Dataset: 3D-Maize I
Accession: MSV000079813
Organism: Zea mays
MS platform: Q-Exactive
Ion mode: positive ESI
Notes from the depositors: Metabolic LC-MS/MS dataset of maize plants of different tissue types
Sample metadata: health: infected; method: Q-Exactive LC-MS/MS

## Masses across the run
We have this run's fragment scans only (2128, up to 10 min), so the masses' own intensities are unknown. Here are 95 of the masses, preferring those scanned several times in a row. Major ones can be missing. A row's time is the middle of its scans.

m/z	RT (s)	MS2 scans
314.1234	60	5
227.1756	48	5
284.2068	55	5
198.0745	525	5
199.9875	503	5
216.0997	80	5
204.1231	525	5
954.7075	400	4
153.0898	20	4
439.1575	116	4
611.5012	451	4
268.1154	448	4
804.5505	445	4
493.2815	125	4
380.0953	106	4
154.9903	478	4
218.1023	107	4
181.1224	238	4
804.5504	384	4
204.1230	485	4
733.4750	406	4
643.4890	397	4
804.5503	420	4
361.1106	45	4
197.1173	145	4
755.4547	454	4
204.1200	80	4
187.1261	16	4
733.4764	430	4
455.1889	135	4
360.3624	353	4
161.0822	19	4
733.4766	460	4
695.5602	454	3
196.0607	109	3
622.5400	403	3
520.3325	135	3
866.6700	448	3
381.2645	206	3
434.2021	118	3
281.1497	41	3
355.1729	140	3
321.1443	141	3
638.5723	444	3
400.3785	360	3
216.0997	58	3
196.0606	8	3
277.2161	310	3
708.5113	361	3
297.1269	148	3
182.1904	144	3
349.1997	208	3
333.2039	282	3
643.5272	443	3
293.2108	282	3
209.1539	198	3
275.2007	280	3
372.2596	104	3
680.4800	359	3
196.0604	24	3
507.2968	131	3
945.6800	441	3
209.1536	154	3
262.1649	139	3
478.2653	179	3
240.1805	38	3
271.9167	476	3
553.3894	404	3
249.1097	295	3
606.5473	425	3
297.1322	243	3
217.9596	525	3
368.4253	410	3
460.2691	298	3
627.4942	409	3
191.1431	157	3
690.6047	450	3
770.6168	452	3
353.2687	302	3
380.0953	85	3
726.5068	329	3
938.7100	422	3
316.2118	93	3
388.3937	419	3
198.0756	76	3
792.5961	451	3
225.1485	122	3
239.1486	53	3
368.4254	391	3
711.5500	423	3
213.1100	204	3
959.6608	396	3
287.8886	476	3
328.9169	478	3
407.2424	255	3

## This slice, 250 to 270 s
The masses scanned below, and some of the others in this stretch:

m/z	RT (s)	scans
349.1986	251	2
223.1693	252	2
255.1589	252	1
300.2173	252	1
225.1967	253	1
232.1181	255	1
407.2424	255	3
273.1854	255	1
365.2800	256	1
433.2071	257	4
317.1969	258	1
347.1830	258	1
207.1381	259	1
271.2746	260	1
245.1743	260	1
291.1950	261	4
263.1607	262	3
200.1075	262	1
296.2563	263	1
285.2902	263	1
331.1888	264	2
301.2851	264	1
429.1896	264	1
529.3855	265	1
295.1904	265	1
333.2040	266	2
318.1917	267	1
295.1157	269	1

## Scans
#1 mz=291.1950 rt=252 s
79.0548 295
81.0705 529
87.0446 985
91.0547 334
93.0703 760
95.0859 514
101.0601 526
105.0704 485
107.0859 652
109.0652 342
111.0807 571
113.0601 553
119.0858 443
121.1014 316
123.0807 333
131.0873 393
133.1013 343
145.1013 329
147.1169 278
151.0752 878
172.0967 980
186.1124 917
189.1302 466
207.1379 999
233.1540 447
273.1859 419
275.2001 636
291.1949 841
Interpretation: Ion formula probably C18H27O3+.
Peak assignments:
79.0548 C6H7+
81.0705 C6H9+
87.0446 C4H7O2+
91.0547 C7H7+
93.0703 C7H9+
95.0859 C7H11+
101.0601 C5H9O2+
105.0704 C8H9+
107.0859 C8H11+
109.0652 C7H9O+
111.0807 C7H11O+
113.0601 C6H9O2+
119.0858 C9H11+
121.1014 C9H13+
123.0807 C8H11O+
133.1013 C10H13+
145.1013 C11H13+
147.1169 C11H15+
151.0752 C9H11O2+
207.1379 C13H19O2+ (loss of C5H8O)
233.1540 C15H21O2+ (loss of C3H6O)
273.1859 C18H25O2+ (loss of H2O)
291.1949 precursor

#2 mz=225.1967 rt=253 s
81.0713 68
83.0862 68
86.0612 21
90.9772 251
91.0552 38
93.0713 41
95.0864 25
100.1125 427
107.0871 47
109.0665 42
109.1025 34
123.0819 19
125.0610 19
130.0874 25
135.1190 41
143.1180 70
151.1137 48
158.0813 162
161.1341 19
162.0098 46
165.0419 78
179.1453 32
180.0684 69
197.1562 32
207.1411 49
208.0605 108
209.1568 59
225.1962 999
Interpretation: [M+H]+ of C13H24N2O; probably Dicyclohexylurea, O=C(NC1CCCCC1)NC1CCCCC1 or a near isomer.

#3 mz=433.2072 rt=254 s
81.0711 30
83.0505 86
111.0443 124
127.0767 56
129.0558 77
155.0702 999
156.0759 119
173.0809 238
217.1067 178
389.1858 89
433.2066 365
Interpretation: [M+H]+ of C20H32O10; best candidate, uncertain: 1,4,7,14,17,20-hexaoxacyclohexacosane-8,13,21,26-tetrone, O=C1CCCCC(=O)OCCOCCOC(=O)CCCCC(=O)OCCOCCO1.
Chance of each structure for C20H32O10 [M+H]+:
1,4,7,14,17,20-hexaoxacyclohexacosane-8,13,21,26-tetrone, O=C1CCCCC(=O)OCCOCCOC(=O)CCCCC(=O)OCCOCCO1: 0.66
other: 0.34
Peak assignments:
111.0443 C6H7O2+
129.0558 C6H9O3+
155.0702 C8H11O3+
173.0809 C8H13O4+
217.1067 C10H17O5+
433.2066 precursor

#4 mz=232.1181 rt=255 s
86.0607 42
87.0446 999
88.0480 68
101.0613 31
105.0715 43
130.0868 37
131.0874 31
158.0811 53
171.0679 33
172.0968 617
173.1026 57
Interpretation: [M+H]+ of C10H17NO5; best candidate, uncertain: 2-[acetyl(2-acetyloxyethyl)amino]ethyl acetate, CC(=O)OCCN(CCOC(C)=O)C(C)=O. Class: Carboxylic acids and derivatives.
Chance of each structure for C10H17NO5 [M+H]+:
2-[acetyl(2-acetyloxyethyl)amino]ethyl acetate, CC(=O)OCCN(CCOC(C)=O)C(C)=O: 0.52
other: 0.48
Peak assignments:
86.0607 C4H8NO+
87.0446 C4H7O2+
158.0811 C7H12NO3+ (loss of C3H6O2)
172.0968 C8H14NO3+ (loss of C2H4O2)

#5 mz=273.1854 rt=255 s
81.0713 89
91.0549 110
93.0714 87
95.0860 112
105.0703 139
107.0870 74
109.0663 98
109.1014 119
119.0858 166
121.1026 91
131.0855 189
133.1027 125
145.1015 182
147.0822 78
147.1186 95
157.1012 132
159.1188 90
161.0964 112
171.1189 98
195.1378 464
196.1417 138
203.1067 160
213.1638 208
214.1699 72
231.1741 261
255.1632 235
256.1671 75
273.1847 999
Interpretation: Ion formula probably C18H25O2+.
Peak assignments:
91.0549 C7H7+
95.0860 C7H11+
105.0703 C8H9+
109.1014 C8H13+
119.0858 C9H11+
131.0855 C10H11+
145.1015 C11H13+
157.1012 C12H13+
161.0964 C11H13O+
195.1378 C12H19O2+ (loss of C6H6)
203.1067 C13H15O2+ (loss of C5H10)
213.1638 C16H21+ (loss of C2H4O2)
231.1741 C16H23O+ (loss of C2H2O)
273.1847 precursor

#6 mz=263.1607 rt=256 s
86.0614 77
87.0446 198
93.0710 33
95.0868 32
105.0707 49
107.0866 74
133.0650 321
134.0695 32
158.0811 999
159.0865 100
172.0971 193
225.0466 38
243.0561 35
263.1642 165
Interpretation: Ion formula probably C11H23N2O5+. This scan alone may not settle the call.
Peak assignments:
87.0446 C4H7O2+
105.0707 C8H9+
107.0866 C8H11+
133.0650 C9H9O+
158.0811 C7H12NO3+
172.0971 C8H14NO3+ (loss of C3H9NO2)

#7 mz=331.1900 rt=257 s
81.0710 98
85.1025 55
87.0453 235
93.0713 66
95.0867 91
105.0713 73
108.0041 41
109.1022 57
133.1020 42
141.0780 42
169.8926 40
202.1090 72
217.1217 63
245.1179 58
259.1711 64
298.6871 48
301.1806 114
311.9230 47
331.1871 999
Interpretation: Neutral losses: CH2O to 301.1806. Small ions: 133.1020 C10H13+, 109.1022 C8H13+, 95.0867 C7H11+, 81.0710 C6H9+.

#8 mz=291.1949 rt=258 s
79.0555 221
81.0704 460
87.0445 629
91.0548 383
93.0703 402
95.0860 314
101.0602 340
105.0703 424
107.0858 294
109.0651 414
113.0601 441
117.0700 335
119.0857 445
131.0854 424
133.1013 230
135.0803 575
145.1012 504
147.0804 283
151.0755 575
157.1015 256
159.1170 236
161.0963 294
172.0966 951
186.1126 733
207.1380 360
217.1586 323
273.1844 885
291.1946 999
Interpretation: Composition C18H27O3+; not identified further.
Peak assignments:
81.0704 C6H9+
87.0445 C4H7O2+
91.0548 C7H7+
93.0703 C7H9+
95.0860 C7H11+
101.0602 C5H9O2+
105.0703 C8H9+
107.0858 C8H11+
109.0651 C7H9O+
113.0601 C6H9O2+
117.0700 C9H9+
119.0857 C9H11+
131.0854 C10H11+
133.1013 C10H13+
135.0803 C9H11O+
145.1012 C11H13+
147.0804 C10H11O+
151.0755 C9H11O2+
157.1015 C12H13+
159.1170 C12H15+
161.0963 C11H13O+
207.1380 C13H19O2+ (loss of C5H8O)
217.1586 C15H21O+ (loss of C3H6O2)
273.1844 C18H25O2+ (loss of H2O)
291.1946 precursor

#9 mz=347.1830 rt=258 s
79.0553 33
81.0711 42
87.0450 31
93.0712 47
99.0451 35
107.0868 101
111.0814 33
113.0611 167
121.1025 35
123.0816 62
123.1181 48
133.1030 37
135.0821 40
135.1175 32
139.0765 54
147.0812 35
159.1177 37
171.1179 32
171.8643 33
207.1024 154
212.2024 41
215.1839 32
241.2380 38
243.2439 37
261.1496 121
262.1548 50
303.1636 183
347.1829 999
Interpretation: Ion formula probably C18H26F3O3+.
Chance of each structure for C18H25F3O3 [M+H]+:
C=C(C)C(=O)OC(C12CC3CC(CC(C3)C1)C2)C(C)(O)C(F)(F)F: 0.48
other: 0.52
Peak assignments:
81.0711 C6H9+
87.0450 C4H7O2+
93.0712 C4H10FO+
99.0451 C5H7O2+
111.0814 C7H11O+
123.1181 C9H15+
133.1030 C7H14FO+
135.0821 C6H12FO2+
207.1024 C12H15O3+
347.1829 precursor

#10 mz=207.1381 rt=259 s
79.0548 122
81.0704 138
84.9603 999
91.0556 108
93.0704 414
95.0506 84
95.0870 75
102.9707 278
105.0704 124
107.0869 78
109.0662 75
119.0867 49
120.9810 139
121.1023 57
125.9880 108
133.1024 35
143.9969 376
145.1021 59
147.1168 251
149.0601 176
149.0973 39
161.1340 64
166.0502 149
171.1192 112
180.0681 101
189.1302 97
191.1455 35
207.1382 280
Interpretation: Composition C13H19O2+; not identified further. This scan alone may not settle the call. Much of the strong signal is not assigned to this ion.

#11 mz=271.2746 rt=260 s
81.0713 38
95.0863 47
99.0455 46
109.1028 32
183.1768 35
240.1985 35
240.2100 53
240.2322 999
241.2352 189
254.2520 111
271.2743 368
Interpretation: Tentatively putrescine-C12:0, CCCCCCCCCCCC(=O)NCCCCN or a related isomer (C16H34N2O, [M+H]+). This scan alone may not settle the call.
Peak assignments:
95.0863 C7H11+
240.2322 C15H30NO+ (loss of CH5N)
271.2743 precursor

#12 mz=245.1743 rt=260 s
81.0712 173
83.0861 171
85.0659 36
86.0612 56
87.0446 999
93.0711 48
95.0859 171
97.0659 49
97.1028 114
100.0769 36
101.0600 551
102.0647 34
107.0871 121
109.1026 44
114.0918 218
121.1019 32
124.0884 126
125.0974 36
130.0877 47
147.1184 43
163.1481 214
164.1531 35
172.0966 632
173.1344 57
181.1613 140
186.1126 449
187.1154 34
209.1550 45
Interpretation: Composition C13H25O4+; not identified further. This ion alone may not settle the call.
Peak assignments:
83.0861 C6H11+
87.0446 C4H7O2+
93.0711 C7H9+
95.0859 C7H11+
97.0659 C6H9O+
101.0600 C5H9O2+
163.1481 C12H19+
209.1550 C13H21O2+ (loss of 2 H2O)

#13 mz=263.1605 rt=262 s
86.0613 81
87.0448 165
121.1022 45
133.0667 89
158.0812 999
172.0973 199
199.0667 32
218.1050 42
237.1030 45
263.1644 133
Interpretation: Ion formula probably C11H23N2O5+. This scan alone may not settle the call.
Peak assignments:
86.0613 C4H8NO+
87.0448 C4H7O2+
121.1022 C9H13+
158.0812 C7H12NO3+
172.0973 C8H14NO3+ (loss of C3H9NO2)

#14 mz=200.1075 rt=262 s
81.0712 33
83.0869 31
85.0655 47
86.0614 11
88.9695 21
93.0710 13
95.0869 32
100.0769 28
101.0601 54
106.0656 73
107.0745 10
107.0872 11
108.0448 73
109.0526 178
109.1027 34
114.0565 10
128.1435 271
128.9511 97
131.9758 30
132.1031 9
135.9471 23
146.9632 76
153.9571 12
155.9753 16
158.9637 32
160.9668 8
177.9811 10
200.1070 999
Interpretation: Likely formula C13H13NO ([M+H]+, ion C13H14NO+).

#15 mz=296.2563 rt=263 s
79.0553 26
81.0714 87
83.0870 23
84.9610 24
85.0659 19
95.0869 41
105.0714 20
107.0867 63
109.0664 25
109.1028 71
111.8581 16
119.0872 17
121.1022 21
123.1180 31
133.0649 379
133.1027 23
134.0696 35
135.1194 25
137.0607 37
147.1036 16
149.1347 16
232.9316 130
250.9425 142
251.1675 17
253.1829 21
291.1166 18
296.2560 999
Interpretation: Ion formula probably C16H35NNaO2+. This ion alone may not settle the call.

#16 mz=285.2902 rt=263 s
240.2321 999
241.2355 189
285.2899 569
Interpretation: [M+H]+ of C17H36N2O; probably N-[3-(Dimethylamino)propyl]dodecanamide, CCCCCCCCCCCC(=O)NCCCN(C)C or a near isomer. Class: Fatty Acyls.
Peak assignments:
240.2321 C15H30NO+ (loss of C2H7N)
285.2899 precursor

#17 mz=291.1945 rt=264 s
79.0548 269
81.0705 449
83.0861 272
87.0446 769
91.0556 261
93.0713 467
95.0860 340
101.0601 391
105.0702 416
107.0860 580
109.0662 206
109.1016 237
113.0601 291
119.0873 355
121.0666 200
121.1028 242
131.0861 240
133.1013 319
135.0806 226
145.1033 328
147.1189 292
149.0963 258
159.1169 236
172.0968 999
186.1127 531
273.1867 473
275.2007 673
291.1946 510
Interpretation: Ion formula probably C18H27O3+.
Peak assignments:
79.0548 C6H7+
81.0705 C6H9+
83.0861 C6H11+
87.0446 C4H7O2+
95.0860 C7H11+
101.0601 C5H9O2+
105.0702 C8H9+
107.0860 C8H11+
109.1016 C8H13+
113.0601 C6H9O2+
131.0861 C10H11+
133.1013 C10H13+
135.0806 C9H11O+
149.0963 C10H13O+
159.1169 C12H15+
273.1867 C18H25O2+ (loss of H2O)
291.1946 precursor

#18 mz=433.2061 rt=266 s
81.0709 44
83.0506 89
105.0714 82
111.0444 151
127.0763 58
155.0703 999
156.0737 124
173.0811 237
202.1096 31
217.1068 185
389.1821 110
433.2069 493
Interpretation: [M+H]+ of C20H32O10; best candidate, uncertain: 1,4,7,14,17,20-hexaoxacyclohexacosane-8,13,21,26-tetrone, O=C1CCCCC(=O)OCCOCCOC(=O)CCCCC(=O)OCCOCCO1. Class: Carboxylic acids and derivatives.
Chance of each structure for C20H32O10 [M+H]+:
1,4,7,14,17,20-hexaoxacyclohexacosane-8,13,21,26-tetrone, O=C1CCCCC(=O)OCCOCCOC(=O)CCCCC(=O)OCCOCCO1: 0.65
other: 0.35
Peak assignments:
81.0709 C6H9+
111.0444 C6H7O2+
127.0763 C7H11O2+
155.0703 C8H11O3+
173.0811 C8H13O4+
217.1068 C10H17O5+
389.1821 C18H29O9+ (loss of C2H4O)
433.2069 precursor

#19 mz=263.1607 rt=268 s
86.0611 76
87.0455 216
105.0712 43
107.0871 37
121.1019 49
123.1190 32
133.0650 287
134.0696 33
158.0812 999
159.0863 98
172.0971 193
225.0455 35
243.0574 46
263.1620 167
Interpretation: Ion formula probably C11H23N2O5+. This scan alone may not settle the call.
Peak assignments:
86.0611 C4H8NO+
105.0712 C8H9+
121.1019 C9H13+
133.0650 C9H9O+
158.0812 C7H12NO3+
172.0971 C8H14NO3+ (loss of C3H9NO2)
263.1620 precursor

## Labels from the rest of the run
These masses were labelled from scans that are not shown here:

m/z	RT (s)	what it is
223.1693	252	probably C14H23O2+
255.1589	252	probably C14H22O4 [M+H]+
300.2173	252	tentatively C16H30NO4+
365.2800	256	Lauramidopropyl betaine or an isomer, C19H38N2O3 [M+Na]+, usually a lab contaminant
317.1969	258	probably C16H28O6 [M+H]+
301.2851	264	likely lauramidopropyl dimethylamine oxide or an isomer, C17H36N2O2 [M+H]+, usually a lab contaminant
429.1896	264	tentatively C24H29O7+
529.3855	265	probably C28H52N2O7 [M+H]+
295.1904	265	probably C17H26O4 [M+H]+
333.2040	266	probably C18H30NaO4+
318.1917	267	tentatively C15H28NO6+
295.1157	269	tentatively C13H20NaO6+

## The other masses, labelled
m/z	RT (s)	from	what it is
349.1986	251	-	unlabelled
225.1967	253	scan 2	likely Dicyclohexylurea or an isomer, C13H24N2O [M+H]+, usually a lab contaminant
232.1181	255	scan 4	tentatively 2-[acetyl(2-acetyloxyethyl)amino]ethyl acetate, C10H17NO5 [M+H]+, usually a lab contaminant
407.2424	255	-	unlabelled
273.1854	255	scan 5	tentatively C18H25O2+
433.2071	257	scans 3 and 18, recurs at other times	tentatively 1,4,7,14,17,20-hexaoxacyclohexacosane-8,13,21,26-tetrone, C20H32O10 [M+H]+, usually a lab contaminant (perhaps background, or a peak's tail)
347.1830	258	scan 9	tentatively C18H26F3O3+
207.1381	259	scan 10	probably C13H19O2+ (the spectrum may be mixed)
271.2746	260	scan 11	tentatively putrescine-C12:0 or an isomer, C16H34N2O [M+H]+
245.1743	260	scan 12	probably C13H25O4+
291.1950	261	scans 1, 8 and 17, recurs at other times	tentatively C18H27O3+ (perhaps background, or a peak's tail)
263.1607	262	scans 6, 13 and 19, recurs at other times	tentatively C11H23N2O5+ (perhaps background, or a peak's tail)
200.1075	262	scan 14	probably C13H13NO [M+H]+
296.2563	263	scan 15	tentatively C16H35NNaO2+
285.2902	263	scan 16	likely N-[3-(Dimethylamino)propyl]dodecanamide or an isomer, C17H36N2O [M+H]+, usually a lab contaminant
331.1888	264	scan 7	unlabelled